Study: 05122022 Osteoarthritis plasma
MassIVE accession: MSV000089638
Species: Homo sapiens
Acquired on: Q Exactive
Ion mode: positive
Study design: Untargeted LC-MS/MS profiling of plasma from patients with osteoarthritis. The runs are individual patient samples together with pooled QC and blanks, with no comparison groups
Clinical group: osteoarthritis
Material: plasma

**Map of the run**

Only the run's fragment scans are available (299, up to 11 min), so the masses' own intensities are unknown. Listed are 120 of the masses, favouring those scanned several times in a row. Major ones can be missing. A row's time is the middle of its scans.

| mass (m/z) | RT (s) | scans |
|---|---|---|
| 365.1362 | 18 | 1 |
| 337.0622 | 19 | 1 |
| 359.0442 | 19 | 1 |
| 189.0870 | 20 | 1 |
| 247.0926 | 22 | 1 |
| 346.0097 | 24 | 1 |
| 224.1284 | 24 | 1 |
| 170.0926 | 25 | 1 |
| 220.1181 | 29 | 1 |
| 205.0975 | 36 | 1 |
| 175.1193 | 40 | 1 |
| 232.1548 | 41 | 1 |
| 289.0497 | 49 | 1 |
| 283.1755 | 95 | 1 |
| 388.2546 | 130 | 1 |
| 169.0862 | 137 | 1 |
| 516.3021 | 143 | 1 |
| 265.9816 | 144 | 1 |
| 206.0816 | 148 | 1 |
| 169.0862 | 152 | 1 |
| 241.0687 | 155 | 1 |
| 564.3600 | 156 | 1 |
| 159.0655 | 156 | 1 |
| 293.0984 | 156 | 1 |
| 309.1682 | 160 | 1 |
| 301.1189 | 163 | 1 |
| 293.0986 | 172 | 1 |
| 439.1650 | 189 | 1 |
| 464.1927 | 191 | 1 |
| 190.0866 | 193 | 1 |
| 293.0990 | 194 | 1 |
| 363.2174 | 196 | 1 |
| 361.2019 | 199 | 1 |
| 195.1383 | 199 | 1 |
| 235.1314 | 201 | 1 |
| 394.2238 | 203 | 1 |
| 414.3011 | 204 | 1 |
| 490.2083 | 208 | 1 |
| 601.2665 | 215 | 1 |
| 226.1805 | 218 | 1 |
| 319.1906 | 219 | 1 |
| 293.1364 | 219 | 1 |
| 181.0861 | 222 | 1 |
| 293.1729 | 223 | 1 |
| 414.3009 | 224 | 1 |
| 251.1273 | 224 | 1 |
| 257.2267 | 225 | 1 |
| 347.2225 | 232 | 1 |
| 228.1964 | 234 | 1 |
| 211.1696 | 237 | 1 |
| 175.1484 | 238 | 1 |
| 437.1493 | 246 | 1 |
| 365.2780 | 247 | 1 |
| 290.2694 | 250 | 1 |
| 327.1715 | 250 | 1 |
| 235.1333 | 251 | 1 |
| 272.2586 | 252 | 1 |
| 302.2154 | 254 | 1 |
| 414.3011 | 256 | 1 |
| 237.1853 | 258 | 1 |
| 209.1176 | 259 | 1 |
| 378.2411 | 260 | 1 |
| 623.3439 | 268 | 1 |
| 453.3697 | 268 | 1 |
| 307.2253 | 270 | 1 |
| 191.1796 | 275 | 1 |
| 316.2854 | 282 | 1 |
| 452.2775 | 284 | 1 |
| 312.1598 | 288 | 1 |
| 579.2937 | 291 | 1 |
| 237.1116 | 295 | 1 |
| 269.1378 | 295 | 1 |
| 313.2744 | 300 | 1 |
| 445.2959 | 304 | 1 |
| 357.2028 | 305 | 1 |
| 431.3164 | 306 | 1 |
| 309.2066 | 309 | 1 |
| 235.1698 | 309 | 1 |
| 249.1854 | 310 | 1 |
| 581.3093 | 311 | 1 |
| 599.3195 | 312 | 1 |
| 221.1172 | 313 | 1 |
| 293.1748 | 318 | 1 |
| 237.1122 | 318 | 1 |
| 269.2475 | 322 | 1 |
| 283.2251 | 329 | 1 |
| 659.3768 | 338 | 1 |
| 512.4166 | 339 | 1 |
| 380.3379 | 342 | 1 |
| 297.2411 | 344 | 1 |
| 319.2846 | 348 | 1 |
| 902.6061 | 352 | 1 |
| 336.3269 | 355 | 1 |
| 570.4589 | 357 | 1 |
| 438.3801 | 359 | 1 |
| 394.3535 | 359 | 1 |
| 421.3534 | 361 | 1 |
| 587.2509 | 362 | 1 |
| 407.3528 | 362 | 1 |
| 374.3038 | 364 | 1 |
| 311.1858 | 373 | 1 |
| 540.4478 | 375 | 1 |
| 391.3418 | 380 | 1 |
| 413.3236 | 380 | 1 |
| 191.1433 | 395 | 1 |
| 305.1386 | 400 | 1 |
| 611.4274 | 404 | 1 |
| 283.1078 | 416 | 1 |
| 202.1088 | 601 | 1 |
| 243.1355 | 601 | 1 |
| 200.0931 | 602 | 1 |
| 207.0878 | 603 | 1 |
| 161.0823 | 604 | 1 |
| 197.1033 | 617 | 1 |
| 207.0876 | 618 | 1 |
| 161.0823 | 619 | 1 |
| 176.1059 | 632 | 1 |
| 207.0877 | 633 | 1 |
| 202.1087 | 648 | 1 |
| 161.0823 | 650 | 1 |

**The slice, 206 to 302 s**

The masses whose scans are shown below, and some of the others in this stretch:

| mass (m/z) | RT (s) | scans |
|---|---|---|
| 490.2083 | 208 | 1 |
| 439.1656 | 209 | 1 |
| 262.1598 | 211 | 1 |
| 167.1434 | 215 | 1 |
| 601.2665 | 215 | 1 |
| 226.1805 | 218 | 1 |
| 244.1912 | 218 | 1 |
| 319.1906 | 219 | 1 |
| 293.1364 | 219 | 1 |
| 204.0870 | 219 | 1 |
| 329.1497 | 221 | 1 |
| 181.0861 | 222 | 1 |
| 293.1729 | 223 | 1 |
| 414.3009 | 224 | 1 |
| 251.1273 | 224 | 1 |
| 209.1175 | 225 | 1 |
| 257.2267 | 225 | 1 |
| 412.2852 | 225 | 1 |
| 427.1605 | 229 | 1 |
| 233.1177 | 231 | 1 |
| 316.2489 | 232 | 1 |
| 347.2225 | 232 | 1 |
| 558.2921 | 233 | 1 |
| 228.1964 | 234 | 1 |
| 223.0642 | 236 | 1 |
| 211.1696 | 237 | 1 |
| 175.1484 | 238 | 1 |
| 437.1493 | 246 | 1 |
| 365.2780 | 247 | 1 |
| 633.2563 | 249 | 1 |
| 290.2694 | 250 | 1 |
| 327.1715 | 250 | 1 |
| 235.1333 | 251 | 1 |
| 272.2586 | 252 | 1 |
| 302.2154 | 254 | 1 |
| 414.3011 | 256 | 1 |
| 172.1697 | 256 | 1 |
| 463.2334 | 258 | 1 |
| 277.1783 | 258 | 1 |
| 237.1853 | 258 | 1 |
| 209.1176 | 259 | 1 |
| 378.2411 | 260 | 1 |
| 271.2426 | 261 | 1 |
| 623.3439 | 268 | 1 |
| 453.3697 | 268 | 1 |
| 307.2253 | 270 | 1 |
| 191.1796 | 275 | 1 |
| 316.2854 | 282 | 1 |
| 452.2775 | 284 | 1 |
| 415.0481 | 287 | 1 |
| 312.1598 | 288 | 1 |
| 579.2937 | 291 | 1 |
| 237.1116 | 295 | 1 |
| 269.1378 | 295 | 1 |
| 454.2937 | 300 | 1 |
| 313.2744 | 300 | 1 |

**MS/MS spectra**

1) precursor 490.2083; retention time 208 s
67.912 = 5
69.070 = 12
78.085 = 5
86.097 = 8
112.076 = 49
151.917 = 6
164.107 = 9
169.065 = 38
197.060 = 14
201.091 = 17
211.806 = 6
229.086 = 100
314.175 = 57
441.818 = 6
Likely formula C25H31NO9 ([M+H]+, ion C25H32NO9+). Estimated probability 0.88. Class: Organooxygen compounds.
Fragment ions: 314.175 = C19H24NO3+ | 229.086 = C14H13O3+ | 201.091 = C13H13O2+ | 197.060 = C13H9O2+ | 169.065 = C12H9O+ | 164.107 = C10H14NO+ | 112.076 = C6H10NO+ | 86.097 = C5H12N+ | 69.070 = C5H9+
Candidates for C25H31NO9 [M+H]+, with the chance of each: COc1cc(C=CC=CC=CC(=O)N2CCCCC2)ccc1OC1OC(C(=O)O)C(O)C(O)C1O (in silico): 0.15 | none of these: 0.85

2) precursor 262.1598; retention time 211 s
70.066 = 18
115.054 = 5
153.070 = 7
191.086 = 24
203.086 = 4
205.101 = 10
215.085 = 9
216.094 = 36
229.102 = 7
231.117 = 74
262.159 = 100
Tentatively Norcyclobenzaprine, CNCCC=C1c2ccccc2C=Cc2ccccc21 or a related isomer (C19H19N, [M+H]+). Estimated probability 0.67. Class: Dibenzocycloheptenes.
Fragment ions: 262.159 = C19H20N+ (precursor) | 231.117 = C18H15+ | 216.094 = C17H12+• | 205.101 = C16H13+ | 203.086 = C16H11+ | 191.086 = C15H11+ | 153.070 = C12H9+ | 115.054 = C9H7+ | 70.066 = C4H8N+
Candidates for C19H19N [M+H]+, with the chance of each: Norcyclobenzaprine, CNCCC=C1c2ccccc2C=Cc2ccccc21: 0.48 | CNCCC=C1C=c2ccccc2=Cc2ccccc21: 0.10 | CNCC=CC12CC(c3ccccc31)c1ccccc12: 0.06 | none of these: 0.36

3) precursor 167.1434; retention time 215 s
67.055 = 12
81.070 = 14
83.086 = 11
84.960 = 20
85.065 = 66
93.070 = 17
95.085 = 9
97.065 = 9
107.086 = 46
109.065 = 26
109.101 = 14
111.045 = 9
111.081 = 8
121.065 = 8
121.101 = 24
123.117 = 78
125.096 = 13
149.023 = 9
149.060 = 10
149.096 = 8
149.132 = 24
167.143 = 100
The ion is C11H19O+. Estimated probability 1.00.
Fragment ions: 167.143 = C11H19O+ (precursor) | 149.132 = C11H17+ | 125.096 = C8H13O+ | 123.117 = C9H15+ | 121.101 = C9H13+ | 111.081 = C7H11O+ | 109.101 = C8H13+ | 109.065 = C7H9O+ | 107.086 = C8H11+ | 97.065 = C6H9O+ | 95.085 = C7H11+ | 93.070 = C7H9+ | 85.065 = C5H9O+ | 83.086 = C6H11+ | 81.070 = C6H9+ | 67.055 = C5H7+
Candidates for C11H18O [M+H]+, with the chance of each: 2,6,6-Trimethyl-1-cyclohexene-1-acetaldehyde, CC1=C(CC=O)C(C)(C)CCC1: 0.24 | none of these: 0.76

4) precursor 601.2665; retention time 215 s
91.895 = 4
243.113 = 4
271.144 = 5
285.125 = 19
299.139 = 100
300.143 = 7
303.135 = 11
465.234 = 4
Likely formula C33H36N4O7 ([M+H]+, ion C33H37N4O7+). Estimated probability 0.93.
Fragment ions: 303.135 = C16H19N2O4+ | 299.139 = C17H19N2O3+ | 271.144 = C16H19N2O2+ | 243.113 = C14H15N2O2+

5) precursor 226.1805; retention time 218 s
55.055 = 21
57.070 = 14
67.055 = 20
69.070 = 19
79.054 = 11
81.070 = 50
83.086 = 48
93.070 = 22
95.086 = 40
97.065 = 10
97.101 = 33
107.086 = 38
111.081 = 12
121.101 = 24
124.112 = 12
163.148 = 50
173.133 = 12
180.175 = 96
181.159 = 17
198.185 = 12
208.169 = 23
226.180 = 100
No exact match. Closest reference: FA 13:1;O2 ([M+H-H2O]+ 227.1642), shifted by -0.9840 (+HN -O). Ion formula C13H24NO2+. Most simply O replaced by NH (such as acid to amide), position undetermined. The formula is firmer than the structure.
Fragment ions: 226.180 = C13H24NO2+ (precursor) | 181.159 = C12H21O+ | 180.175 = C12H22N+ | 163.148 = C12H19+ | 124.112 = C8H14N+ | 121.101 = C9H13+ | 111.081 = C7H11O+ | 107.086 = C8H11+ | 97.101 = C7H13+ | 97.065 = C6H9O+ | 95.086 = C7H11+ | 93.070 = C7H9+ | 83.086 = C6H11+ | 81.070 = C6H9+ | 79.054 = C6H7+ | 69.070 = C5H9+ | 67.055 = C5H7+ | 57.070 = C4H9+ | 55.055 = C4H7+

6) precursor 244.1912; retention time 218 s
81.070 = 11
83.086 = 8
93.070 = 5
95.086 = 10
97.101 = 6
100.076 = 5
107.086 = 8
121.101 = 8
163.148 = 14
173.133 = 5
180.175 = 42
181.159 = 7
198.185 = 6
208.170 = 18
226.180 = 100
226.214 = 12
Likely formula C13H25NO3 ([M+H]+, ion C13H26NO3+). Estimated probability 0.98. Class: Fatty Acyls.
Fragment ions: 226.180 = C13H24NO2+ | 208.170 = C13H22NO+ | 198.185 = C12H24NO+ | 181.159 = C12H21O+ | 180.175 = C12H22N+ | 173.133 = C13H17+ | 163.148 = C12H19+ | 121.101 = C9H13+ | 107.086 = C8H11+ | 100.076 = C5H10NO+ | 97.101 = C7H13+ | 95.086 = C7H11+ | 93.070 = C7H9+ | 83.086 = C6H11+ | 81.070 = C6H9+
Candidates for C13H25NO3 [M+H]+, with the chance of each: 13-amino-13-oxotridecanoic acid, NC(=O)CCCCCCCCCCCC(=O)O (in silico): 0.21 | none of these: 0.79

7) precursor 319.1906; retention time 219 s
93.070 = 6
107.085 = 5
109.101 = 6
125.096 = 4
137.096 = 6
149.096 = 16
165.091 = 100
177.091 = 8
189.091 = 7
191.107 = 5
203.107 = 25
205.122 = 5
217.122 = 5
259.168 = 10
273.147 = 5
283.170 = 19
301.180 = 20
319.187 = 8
The ion is C19H27O4+. Estimated probability 1.00.
Fragment ions: 319.187 = C19H27O4+ (precursor) | 301.180 = C19H25O3+ | 283.170 = C19H23O2+ | 217.122 = C14H17O2+ | 205.122 = C13H17O2+ | 203.107 = C13H15O2+ | 191.107 = C12H15O2+ | 189.091 = C12H13O2+ | 177.091 = C11H13O2+ | 165.091 = C10H13O2+ | 149.096 = C10H13O+ | 137.096 = C9H13O+ | 125.096 = C8H13O+ | 109.101 = C8H13+ | 107.085 = C8H11+ | 93.070 = C7H9+

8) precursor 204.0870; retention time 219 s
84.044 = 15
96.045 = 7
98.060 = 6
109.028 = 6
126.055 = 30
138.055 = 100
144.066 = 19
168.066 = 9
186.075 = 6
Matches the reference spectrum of N-acetylglucosamine. Formula C8H15NO6, ion [M+H-H2O]+, structure CC(=O)NC1C(O)OC(CO)C(O)C1O. Alternative with the same formula: N-Acetyl-D-Mannosamine (CC(=O)NC(C=O)C(O)C(O)C(O)CO).
Fragment ions: 186.075 = C8H12NO4+ | 168.066 = C8H10NO3+ | 144.066 = C6H10NO3+ | 138.055 = C7H8NO2+ | 126.055 = C6H8NO2+ | 109.028 = C6H5O2+ | 98.060 = C5H8NO+ | 96.045 = C5H6NO+ | 84.044 = C4H6NO+

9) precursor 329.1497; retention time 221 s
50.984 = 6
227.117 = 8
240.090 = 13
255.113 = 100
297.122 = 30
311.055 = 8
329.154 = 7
Likely formula C18H20N2O4 ([M+H]+, ion C18H21N2O4+). Estimated probability 0.92.
Fragment ions: 255.113 = C15H15N2O2+ | 240.090 = C14H12N2O2+•

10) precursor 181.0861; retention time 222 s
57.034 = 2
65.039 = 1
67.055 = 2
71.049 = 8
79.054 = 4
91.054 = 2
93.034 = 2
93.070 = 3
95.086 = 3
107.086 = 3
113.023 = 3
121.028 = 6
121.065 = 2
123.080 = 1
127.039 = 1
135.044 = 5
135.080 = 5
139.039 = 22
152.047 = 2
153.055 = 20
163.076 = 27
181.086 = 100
Likely formula C10H12O3 ([M+H]+, ion C10H13O3+). Estimated probability 0.81.
Fragment ions: 181.086 = C10H13O3+ (precursor) | 163.076 = C10H11O2+ | 153.055 = C8H9O3+ | 139.039 = C7H7O3+ | 135.080 = C9H11O+ | 135.044 = C8H7O2+ | 127.039 = C6H7O3+ | 123.080 = C8H11O+ | 121.065 = C8H9O+ | 121.028 = C7H5O2+ | 113.023 = C5H5O3+ | 107.086 = C8H11+ | 95.086 = C7H11+ | 93.070 = C7H9+ | 93.034 = C6H5O+ | 91.054 = C7H7+ | 79.054 = C6H7+ | 71.049 = C4H7O+ | 67.055 = C5H7+ | 65.039 = C5H5+ | 57.034 = C3H5O+
Candidates for C10H12O3 [M+H]+, with the chance of each: 1-(2,4-Dihydroxyphenyl)-1-butanone, CCCC(=O)c1ccc(O)cc1O: 0.07 | 4-hydroxy-6-[(E)-pent-1-enyl]pyran-2-one, CCCC=Cc1cc(O)cc(=O)o1: 0.05 | none of these: 0.88

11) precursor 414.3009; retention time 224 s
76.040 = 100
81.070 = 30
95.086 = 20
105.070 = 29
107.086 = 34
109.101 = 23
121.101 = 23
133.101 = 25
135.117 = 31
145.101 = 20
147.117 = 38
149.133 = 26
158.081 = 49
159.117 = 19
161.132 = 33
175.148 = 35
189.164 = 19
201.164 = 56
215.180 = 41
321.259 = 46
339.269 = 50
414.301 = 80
Putatively Glycoursodeoxycholic acid (C26H43NO5, [M+H-2H2O]+): CC(CCC(=O)NCC(=O)O)C1CCC2C3C(O)CC4CC(O)CCC4(C)C3CCC12C No standard was run, so an isomer is possible.
Fragment ions: 414.301 = C26H40NO3+ (precursor) | 339.269 = C24H35O+ | 215.180 = C16H23+ | 201.164 = C15H21+ | 189.164 = C14H21+ | 175.148 = C13H19+ | 161.132 = C12H17+ | 159.117 = C12H15+ | 158.081 = C7H12NO3+ from *C(C)CCC(=O)NCC(=O)O | 149.133 = C11H17+ | 147.117 = C11H15+ | 145.101 = C11H13+ | 135.117 = C10H15+ | 133.101 = C10H13+ | 121.101 = C9H13+ | 109.101 = C8H13+ | 107.086 = C8H11+ | 105.070 = C8H9+ | 95.086 = C7H11+ | 81.070 = C6H9+ | 76.040 = C2H6NO2+

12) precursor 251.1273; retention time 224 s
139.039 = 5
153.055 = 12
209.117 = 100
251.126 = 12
The ion is C14H19O4+. Estimated probability 1.00.
Fragment ions: 251.126 = C14H19O4+ (precursor) | 209.117 = C12H17O3+ | 153.055 = C8H9O3+ | 139.039 = C7H7O3+
Candidates, with the chance of each: CCCCCc1oc(CCC(=O)O)c(C(=O)O)c1C as [M+H-H2O]+: 0.12 | (7-methoxy-2,2-dimethyl-3,4-dihydrochromen-6-yl) acetate, COc1cc2c(cc1OC(C)=O)CCC(C)(C)O2 as [M+H]+: 0.10 | none of these: 0.78

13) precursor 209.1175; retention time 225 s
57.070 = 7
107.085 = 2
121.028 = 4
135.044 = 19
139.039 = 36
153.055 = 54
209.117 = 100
The ion is C12H17O3+. Estimated probability 1.00.
Fragment ions: 209.117 = C12H17O3+ (precursor) | 153.055 = C8H9O3+ | 139.039 = C7H7O3+ | 135.044 = C8H7O2+ | 121.028 = C7H5O2+ | 107.085 = C8H11+ | 57.070 = C4H9+

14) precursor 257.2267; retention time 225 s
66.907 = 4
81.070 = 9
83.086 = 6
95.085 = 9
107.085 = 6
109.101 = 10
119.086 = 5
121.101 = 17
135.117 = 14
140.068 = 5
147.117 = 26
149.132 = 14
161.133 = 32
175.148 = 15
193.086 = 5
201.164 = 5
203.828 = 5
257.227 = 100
The ion is C19H29+. Estimated probability 1.00.
Fragment ions: 257.227 = C19H29+ (precursor) | 201.164 = C15H21+ | 175.148 = C13H19+ | 161.133 = C12H17+ | 149.132 = C11H17+ | 147.117 = C11H15+ | 135.117 = C10H15+ | 121.101 = C9H13+ | 119.086 = C9H11+ | 109.101 = C8H13+ | 107.085 = C8H11+ | 95.085 = C7H11+ | 83.086 = C6H11+ | 81.070 = C6H9+
Candidates, with the chance of each: Androstane-3,17-diol, CC12CCC3C(CCC4CC(O)CCC43C)C1CCC2O as [M+H-2H2O]+: 0.16 | CC12CCCC1C1CC=C3CC(O)CCC3(C)C1CC2 as [M+H-H2O]+: 0.09 | CC12CCCC=C1CCC1C2CCC2(C)C(O)CCC12 as [M+H-H2O]+: 0.09 | none of these: 0.66

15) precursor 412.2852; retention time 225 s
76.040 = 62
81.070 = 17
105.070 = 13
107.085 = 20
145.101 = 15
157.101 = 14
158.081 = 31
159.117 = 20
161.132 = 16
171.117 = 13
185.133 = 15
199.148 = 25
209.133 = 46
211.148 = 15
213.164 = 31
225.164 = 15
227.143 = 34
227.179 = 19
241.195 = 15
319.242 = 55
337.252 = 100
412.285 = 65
The ion is C26H38NO3+. Estimated probability 0.99. Class: Steroids and steroid derivatives.
Fragment ions: 412.285 = C26H38NO3+ (precursor) | 337.252 = C24H33O+ | 319.242 = C24H31+ | 241.195 = C18H25+ | 227.179 = C17H23+ | 227.143 = C16H19O+ | 225.164 = C17H21+ | 213.164 = C16H21+ | 211.148 = C16H19+ | 209.133 = C16H17+ | 199.148 = C15H19+ | 185.133 = C14H17+ | 171.117 = C13H15+ | 161.132 = C12H17+ | 159.117 = C12H15+ | 158.081 = C7H12NO3+ | 157.101 = C12H13+ | 145.101 = C11H13+ | 107.085 = C8H11+ | 105.070 = C8H9+ | 81.070 = C6H9+ | 76.040 = C2H6NO2+

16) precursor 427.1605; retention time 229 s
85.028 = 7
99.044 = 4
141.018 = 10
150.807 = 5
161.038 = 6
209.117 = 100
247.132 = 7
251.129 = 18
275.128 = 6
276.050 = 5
The ion is C20H27O10+. Estimated probability 0.98.
Fragment ions: 275.128 = C16H19O4+ | 251.129 = C14H19O4+ | 209.117 = C12H17O3+ | 141.018 = C6H5O4+ | 99.044 = C5H7O2+ | 85.028 = C4H5O2+

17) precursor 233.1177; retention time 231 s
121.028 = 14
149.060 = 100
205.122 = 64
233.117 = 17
The ion is C14H17O3+. Estimated probability 1.00. Class: Organooxygen compounds.
Fragment ions: 233.117 = C14H17O3+ (precursor) | 205.122 = C13H17O2+ | 149.060 = C9H9O2+ | 121.028 = C7H5O2+

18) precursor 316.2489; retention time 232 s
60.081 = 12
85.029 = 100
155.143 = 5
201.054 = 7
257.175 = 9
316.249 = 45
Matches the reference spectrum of CAR 10:0: C17H33NO4, ion [M+H]+. Compound class: acylcarnitine.
Fragment ions: 316.249 = C17H34NO4+ (precursor) | 257.175 = C14H25O4+ | 155.143 = C10H19O+ | 85.029 = C4H5O2+ | 60.081 = C3H10N+

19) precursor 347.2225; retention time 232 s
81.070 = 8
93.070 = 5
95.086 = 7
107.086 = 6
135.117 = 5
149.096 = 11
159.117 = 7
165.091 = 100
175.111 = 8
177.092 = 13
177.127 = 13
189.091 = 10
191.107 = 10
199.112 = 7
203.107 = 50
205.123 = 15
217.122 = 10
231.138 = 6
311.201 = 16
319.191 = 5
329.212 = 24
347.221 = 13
The ion is C21H31O4+. Estimated probability 1.00.
Fragment ions: 347.221 = C21H31O4+ (precursor) | 329.212 = C21H29O3+ | 319.191 = C19H27O4+ | 311.201 = C21H27O2+ | 231.138 = C15H19O2+ | 217.122 = C14H17O2+ | 205.123 = C13H17O2+ | 203.107 = C13H15O2+ | 199.112 = C14H15O+ | 191.107 = C12H15O2+ | 189.091 = C12H13O2+ | 177.127 = C12H17O+ | 177.092 = C11H13O2+ | 175.111 = C12H15O+ | 165.091 = C10H13O2+ | 159.117 = C12H15+ | 149.096 = C10H13O+ | 135.117 = C10H15+ | 107.086 = C8H11+ | 95.086 = C7H11+ | 93.070 = C7H9+ | 81.070 = C6H9+

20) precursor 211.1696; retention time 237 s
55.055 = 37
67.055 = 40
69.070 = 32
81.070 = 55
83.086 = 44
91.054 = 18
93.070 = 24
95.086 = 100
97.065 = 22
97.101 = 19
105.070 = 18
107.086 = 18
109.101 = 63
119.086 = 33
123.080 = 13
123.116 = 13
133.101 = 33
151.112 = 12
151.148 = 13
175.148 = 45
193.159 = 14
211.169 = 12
Likely the lipid FA 13:1;O (C13H24O3, [M+H-H2O]+). Estimated probability 0.74.
Fragment ions: 211.169 = C13H23O2+ (precursor) | 193.159 = C13H21O+ | 175.148 = C13H19+ | 151.148 = C11H19+ | 151.112 = C10H15O+ | 133.101 = C10H13+ | 123.116 = C9H15+ | 123.080 = C8H11O+ | 109.101 = C8H13+ | 107.086 = C8H11+ | 105.070 = C8H9+ | 97.101 = C7H13+ | 97.065 = C6H9O+ | 95.086 = C7H11+ | 93.070 = C7H9+ | 91.054 = C7H7+ | 83.086 = C6H11+ | 81.070 = C6H9+ | 69.070 = C5H9+ | 67.055 = C5H7+ | 55.055 = C4H7+

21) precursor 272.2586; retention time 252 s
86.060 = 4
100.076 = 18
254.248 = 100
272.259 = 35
Likely formula C16H33NO2 ([M+H]+, ion C16H34NO2+). Estimated probability 0.81.
Fragment ions: 272.259 = C16H34NO2+ (precursor) | 254.248 = C16H32NO+ | 100.076 = C5H10NO+ | 86.060 = C4H8NO+
Candidates for C16H33NO2 [M+H]+, with the chance of each: CCCCCCCCCCCCN1CCOC(O)C1 (in silico): 0.11 | none of these: 0.89

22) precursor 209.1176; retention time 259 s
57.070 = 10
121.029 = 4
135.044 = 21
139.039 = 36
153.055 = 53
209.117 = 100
The ion is C12H17O3+. Estimated probability 1.00.
Fragment ions: 209.117 = C12H17O3+ (precursor) | 153.055 = C8H9O3+ | 139.039 = C7H7O3+ | 135.044 = C8H7O2+ | 121.029 = C7H5O2+ | 57.070 = C4H9+

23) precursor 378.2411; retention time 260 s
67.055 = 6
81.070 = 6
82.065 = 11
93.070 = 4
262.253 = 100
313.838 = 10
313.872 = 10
The ion is C18H37NO5P+. Much of the strong signal is not assigned to this ion.

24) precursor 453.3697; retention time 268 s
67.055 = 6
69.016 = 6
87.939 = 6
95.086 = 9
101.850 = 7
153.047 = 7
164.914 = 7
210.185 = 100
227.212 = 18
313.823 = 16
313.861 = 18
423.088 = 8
Candidate ion formulas, none certain: C26H49N2O4+, score 0.45. Small ions: 95.086 C7H11+.

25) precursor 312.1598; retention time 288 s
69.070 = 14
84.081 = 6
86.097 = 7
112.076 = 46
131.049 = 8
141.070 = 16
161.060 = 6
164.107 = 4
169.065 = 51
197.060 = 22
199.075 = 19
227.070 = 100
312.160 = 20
Likely Piperettine, O=C(C=CC=CC=Cc1ccc2c(c1)OCO2)N1CCCCC1 (C19H21NO3, [M+H]+). Estimated probability 0.72.
Fragment ions: 312.160 = C19H22NO3+ (precursor) | 227.070 = C14H11O3+ from *C(=O)C=CC=CC=Cc1ccc2c(c1)OCO2 | 199.075 = C13H11O2+ from *C=CC=CC=Cc1ccc2c(c1)OCO2 | 197.060 = C13H9O2+ | 169.065 = C12H9O+ | 164.107 = C10H14NO+ from *C=CC=CC(=O)N1CCCCC1 | 161.060 = C10H9O2+ | 141.070 = C11H9+ | 131.049 = C9H7O+ | 112.076 = C6H10NO+ from *C(=O)N1CCCCC1 | 86.097 = C5H12N+ from *N1CCCCC1 | 84.081 = C5H10N+ tetrahydropyridinium (piperidine type) | 69.070 = C5H9+
Candidates for C19H21NO3 [M+H]+, with the chance of each: Piperettine, O=C(C=CC=CC=Cc1ccc2c(c1)OCO2)N1CCCCC1: 0.72 | none of these: 0.28

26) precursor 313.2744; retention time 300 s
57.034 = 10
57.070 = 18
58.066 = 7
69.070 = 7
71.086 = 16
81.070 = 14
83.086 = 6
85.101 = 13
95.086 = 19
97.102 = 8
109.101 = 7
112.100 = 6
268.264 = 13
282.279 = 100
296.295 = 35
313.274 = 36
Tentative composition C19H37O3+. Possibly formed in the source. Much of the strong signal is not assigned to this ion.

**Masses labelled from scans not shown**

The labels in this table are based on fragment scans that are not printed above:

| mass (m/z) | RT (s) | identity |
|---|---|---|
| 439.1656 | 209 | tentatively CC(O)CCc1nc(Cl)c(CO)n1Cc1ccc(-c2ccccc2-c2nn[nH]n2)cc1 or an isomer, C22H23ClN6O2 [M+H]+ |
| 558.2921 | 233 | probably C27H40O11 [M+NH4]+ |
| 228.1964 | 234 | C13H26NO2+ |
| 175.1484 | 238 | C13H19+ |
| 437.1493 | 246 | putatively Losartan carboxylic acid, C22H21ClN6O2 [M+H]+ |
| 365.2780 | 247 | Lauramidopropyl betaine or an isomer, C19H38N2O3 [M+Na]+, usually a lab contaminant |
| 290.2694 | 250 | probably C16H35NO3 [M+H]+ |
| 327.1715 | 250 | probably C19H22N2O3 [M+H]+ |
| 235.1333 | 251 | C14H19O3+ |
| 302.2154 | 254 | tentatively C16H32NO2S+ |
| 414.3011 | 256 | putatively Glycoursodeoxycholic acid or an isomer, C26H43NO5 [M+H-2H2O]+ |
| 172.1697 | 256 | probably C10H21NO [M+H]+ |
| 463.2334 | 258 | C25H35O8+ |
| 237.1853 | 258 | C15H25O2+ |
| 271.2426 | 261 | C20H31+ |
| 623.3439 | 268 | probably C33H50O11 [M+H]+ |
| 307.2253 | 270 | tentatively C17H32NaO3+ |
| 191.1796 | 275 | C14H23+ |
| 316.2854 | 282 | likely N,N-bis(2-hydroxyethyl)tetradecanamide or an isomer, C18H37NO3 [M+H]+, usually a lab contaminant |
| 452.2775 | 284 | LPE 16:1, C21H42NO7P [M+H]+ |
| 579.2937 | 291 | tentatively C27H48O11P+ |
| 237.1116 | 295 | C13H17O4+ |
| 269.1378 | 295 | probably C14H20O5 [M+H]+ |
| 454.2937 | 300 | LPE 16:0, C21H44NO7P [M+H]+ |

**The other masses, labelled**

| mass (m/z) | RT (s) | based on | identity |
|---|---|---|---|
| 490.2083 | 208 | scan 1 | probably C25H31NO9 [M+H]+ |
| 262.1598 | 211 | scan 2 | tentatively Norcyclobenzaprine or an isomer, C19H19N [M+H]+ |
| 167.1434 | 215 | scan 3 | C11H19O+ |
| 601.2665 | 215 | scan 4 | probably C33H36N4O7 [M+H]+ |
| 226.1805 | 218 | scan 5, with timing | probably [M+H-H2O]+ of the molecule that gives 244.1912 (C13H25NO3) |
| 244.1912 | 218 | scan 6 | probably C13H25NO3 [M+H]+ |
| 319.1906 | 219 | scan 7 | C19H27O4+ |
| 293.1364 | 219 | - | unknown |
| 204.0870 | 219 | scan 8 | putatively N-acetylglucosamine or an isomer, C8H15NO6 [M+H-H2O]+ |
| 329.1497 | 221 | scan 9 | probably C18H20N2O4 [M+H]+ |
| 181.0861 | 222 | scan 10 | probably C10H12O3 [M+H]+ |
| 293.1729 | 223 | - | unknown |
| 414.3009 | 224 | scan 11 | putatively Glycoursodeoxycholic acid, C26H43NO5 [M+H-2H2O]+ |
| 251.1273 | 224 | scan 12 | C14H19O4+ |
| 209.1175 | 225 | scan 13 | C12H17O3+ |
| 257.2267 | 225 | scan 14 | C19H29+ |
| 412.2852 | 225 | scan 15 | C26H38NO3+ |
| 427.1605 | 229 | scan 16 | C20H27O10+ |
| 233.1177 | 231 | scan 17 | C14H17O3+ |
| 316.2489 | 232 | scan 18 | putatively CAR 10:0, C17H33NO4 [M+H]+ |
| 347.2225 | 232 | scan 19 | C21H31O4+ |
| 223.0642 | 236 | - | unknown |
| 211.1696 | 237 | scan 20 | likely FA 13:1;O, C13H24O3 [M+H-H2O]+ |
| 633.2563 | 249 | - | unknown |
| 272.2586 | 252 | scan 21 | probably C16H33NO2 [M+H]+ |
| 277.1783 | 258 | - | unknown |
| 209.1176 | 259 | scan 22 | C12H17O3+ |
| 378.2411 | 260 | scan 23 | probably C18H37NO5P+ (the spectrum may be mixed) |
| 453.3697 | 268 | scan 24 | unknown |
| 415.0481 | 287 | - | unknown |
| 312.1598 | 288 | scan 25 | likely Piperettine, C19H21NO3 [M+H]+ |
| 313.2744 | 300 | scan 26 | tentatively C19H37O3+ (the spectrum may be mixed) |

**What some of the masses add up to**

- At 218 s, 2 masses probably come from one molecule, C13H25NO3: 244.1912 [M+H]+ and 226.1805 [M+H-H2O]+.